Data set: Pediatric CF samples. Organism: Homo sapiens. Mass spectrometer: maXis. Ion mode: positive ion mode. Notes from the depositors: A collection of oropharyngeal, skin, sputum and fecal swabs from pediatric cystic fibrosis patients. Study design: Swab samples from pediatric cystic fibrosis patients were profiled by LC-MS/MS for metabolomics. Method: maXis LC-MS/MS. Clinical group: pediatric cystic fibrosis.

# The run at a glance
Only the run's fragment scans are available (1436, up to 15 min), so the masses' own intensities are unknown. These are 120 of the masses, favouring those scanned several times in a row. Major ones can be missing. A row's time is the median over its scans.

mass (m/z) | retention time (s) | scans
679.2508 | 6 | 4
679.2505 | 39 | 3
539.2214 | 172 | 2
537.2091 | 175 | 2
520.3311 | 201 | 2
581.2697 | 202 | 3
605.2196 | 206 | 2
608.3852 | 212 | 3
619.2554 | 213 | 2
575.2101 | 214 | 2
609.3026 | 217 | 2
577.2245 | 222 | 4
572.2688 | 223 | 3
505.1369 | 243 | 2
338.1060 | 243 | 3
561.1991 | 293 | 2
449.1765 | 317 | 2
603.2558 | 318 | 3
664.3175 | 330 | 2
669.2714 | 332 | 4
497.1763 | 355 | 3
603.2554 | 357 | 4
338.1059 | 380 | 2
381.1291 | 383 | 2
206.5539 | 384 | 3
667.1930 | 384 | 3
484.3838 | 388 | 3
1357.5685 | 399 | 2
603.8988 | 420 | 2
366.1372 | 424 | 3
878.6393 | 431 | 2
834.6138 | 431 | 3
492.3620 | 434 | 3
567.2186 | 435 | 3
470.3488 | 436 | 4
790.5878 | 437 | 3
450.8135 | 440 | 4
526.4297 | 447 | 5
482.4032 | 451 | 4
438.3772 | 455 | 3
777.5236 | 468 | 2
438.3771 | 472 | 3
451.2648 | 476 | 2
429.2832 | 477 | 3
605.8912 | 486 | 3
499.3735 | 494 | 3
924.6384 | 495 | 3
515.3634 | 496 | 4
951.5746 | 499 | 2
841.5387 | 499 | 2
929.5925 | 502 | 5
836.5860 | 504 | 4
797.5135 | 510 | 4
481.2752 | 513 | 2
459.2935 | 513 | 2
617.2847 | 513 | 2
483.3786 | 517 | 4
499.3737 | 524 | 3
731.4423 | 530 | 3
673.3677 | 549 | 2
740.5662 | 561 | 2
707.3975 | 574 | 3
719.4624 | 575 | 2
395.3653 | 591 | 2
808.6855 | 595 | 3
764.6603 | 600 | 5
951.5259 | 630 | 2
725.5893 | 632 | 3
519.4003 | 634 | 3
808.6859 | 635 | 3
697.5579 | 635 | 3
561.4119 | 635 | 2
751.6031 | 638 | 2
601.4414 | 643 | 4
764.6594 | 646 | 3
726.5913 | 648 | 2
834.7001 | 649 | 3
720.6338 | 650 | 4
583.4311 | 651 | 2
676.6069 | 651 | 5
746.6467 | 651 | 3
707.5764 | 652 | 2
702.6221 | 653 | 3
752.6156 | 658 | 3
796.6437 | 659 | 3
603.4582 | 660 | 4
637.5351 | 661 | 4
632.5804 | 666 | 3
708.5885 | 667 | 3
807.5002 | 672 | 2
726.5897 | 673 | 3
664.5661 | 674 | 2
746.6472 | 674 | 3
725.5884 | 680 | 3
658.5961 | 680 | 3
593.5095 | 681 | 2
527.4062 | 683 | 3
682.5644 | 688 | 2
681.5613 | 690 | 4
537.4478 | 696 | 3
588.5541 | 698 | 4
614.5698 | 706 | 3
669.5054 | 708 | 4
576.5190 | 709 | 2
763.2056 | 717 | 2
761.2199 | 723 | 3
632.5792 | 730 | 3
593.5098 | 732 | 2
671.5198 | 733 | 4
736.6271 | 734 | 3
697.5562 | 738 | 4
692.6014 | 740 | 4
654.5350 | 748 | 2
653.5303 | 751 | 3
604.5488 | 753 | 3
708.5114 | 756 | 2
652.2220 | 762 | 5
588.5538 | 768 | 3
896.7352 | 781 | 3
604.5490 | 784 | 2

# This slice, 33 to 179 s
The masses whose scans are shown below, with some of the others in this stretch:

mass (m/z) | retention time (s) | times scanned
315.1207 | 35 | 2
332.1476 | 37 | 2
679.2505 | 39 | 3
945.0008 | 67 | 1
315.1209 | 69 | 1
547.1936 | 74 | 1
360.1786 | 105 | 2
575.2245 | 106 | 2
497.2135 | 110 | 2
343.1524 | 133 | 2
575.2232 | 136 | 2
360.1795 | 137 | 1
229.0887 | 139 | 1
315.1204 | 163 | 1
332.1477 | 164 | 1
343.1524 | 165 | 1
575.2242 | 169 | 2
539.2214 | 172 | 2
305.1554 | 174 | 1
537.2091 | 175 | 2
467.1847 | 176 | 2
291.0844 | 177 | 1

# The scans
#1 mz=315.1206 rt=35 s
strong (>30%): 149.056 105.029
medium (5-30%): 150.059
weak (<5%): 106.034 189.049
The ion is C18H19O5+. This scan alone may not settle the call. Much of the strong signal is not assigned to this ion.

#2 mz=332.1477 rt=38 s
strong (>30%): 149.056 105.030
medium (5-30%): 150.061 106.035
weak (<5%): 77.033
Ion formula probably C18H22NO5+. Another ion of the same compound would help confirm this. Much of the strong signal is not assigned to this ion.

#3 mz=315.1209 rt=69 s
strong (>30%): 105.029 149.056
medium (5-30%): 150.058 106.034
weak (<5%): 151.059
The ion is C18H19O5+. This scan alone may not settle the call. Much of the strong signal is not assigned to this ion.

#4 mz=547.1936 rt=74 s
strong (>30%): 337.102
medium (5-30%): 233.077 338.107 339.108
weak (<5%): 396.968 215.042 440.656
Tentative formulas, best first: C23H35N2O11S+, score 0.29. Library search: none.

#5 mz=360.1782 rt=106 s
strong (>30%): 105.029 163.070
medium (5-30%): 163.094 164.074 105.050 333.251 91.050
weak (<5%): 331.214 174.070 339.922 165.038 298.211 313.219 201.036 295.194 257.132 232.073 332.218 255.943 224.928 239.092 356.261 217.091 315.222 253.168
Ion formula probably C20H26NO5+. This scan alone may not settle the call. Much of the strong signal is not assigned to this ion.

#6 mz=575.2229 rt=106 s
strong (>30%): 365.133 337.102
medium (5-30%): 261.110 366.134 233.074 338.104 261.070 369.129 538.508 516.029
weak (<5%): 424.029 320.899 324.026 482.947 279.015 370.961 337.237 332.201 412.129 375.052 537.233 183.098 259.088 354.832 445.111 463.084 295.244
C31H36NaO9+; most likely C31H36O9 as [M+Na]+. No structure assigned.
Peak formulas, by exact mass:
  m/z 369.129 C19H22NaO6+
  m/z 365.133 C20H22NaO5+
  m/z 337.102 C18H18NaO5+
  m/z 261.110 C13H18NaO4+

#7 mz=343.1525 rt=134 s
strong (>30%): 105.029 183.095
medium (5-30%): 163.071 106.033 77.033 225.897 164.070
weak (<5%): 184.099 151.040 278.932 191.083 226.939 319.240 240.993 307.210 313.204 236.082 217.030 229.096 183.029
The ion is C20H23O5+. Much of the strong signal is not assigned to this ion.

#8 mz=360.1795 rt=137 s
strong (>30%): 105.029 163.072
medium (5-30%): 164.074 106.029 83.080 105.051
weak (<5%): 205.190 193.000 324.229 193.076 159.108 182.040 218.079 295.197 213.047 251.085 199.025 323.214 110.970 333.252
Ion formula probably C20H26NO5+. This scan alone may not settle the call. Much of the strong signal is not assigned to this ion.

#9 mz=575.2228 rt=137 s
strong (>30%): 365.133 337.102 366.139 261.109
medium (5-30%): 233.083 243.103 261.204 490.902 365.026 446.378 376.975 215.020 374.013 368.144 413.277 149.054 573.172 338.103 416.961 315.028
Ion formula probably C31H36NaO9+. This scan alone may not settle the call.

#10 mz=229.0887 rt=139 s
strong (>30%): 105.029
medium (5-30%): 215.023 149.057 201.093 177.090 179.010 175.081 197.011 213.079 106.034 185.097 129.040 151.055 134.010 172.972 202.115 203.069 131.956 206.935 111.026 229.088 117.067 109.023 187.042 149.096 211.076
Mass differences fit CO to 201.093. By mass alone: 149.096 C10H13O+. No confident formula. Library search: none.

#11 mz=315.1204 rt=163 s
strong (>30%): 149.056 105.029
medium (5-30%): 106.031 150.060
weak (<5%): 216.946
The ion is C18H19O5+. This scan alone may not settle the call. Much of the strong signal is not assigned to this ion.

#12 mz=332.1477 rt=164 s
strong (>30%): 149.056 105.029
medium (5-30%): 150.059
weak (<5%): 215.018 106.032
The ion is C18H22NO5+. This scan alone may not settle the call. Much of the strong signal is not assigned to this ion.

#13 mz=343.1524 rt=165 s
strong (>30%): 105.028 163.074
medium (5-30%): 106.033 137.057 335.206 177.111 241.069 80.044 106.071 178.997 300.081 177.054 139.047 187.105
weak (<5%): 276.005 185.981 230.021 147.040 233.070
The ion is C20H23O5+. Much of the strong signal is not assigned to this ion.

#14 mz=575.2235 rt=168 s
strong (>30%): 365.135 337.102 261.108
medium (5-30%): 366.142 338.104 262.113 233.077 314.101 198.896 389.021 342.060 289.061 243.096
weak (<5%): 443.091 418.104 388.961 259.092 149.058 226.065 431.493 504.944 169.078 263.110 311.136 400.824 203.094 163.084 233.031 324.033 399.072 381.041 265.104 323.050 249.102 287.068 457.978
C31H36NaO9+; most likely C31H36O9 as [M+Na]+. No structure assigned.
Peak formulas, by exact mass:
  m/z 366.142 C20H23NaO5+•
  m/z 365.135 C20H22NaO5+
  m/z 337.102 C18H18NaO5+
  m/z 261.108 C13H18NaO4+
  m/z 233.077 C11H14NaO4+

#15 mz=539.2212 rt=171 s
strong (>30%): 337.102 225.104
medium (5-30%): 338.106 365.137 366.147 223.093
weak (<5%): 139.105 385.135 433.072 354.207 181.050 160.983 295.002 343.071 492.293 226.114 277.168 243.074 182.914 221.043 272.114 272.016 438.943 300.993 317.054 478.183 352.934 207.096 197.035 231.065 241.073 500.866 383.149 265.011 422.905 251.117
Ion formula probably C28H36NaO9+. This scan alone may not settle the call.

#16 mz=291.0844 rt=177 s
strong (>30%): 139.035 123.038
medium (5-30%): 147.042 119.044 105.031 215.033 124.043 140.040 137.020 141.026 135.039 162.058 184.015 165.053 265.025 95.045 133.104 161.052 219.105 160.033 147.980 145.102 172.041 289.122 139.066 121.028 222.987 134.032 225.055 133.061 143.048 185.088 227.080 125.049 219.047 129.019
Ion formula probably C15H15O6+. Much of the strong signal is not assigned to this ion.

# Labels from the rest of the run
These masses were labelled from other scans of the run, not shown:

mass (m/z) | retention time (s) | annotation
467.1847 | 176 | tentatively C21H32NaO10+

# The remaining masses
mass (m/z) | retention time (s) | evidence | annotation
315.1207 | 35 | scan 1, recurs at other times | probably C18H19O5+ (the spectrum may be mixed) (perhaps background, or a peak's tail)
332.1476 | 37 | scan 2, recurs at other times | tentatively C18H22NO5+ (the spectrum may be mixed) (perhaps background, or a peak's tail)
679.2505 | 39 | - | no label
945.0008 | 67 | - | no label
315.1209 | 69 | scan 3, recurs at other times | probably C18H19O5+ (the spectrum may be mixed) (perhaps background, or a peak's tail)
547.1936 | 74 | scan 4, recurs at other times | no label (perhaps background, or a peak's tail)
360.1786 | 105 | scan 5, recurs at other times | tentatively C20H26NO5+ (the spectrum may be mixed) (perhaps background, or a peak's tail)
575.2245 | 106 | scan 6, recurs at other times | probably C31H36O9 [M+Na]+ (perhaps background, or a peak's tail)
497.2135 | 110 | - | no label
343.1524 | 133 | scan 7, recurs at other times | probably C20H23O5+ (the spectrum may be mixed) (perhaps background, or a peak's tail)
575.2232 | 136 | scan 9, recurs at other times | tentatively C31H36NaO9+ (perhaps background, or a peak's tail)
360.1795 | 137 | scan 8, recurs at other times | tentatively C20H26NO5+ (the spectrum may be mixed) (perhaps background, or a peak's tail)
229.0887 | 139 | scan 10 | no label
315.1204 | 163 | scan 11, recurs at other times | probably C18H19O5+ (the spectrum may be mixed) (perhaps background, or a peak's tail)
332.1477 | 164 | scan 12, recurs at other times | probably C18H22NO5+ (the spectrum may be mixed) (perhaps background, or a peak's tail)
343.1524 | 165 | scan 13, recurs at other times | probably C20H23O5+ (the spectrum may be mixed) (perhaps background, or a peak's tail)
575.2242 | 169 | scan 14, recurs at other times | probably C31H36O9 [M+Na]+ (perhaps background, or a peak's tail)
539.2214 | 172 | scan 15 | tentatively C28H36NaO9+
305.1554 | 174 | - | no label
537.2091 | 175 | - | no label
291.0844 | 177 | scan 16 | tentatively C15H15O6+ (the spectrum may be mixed)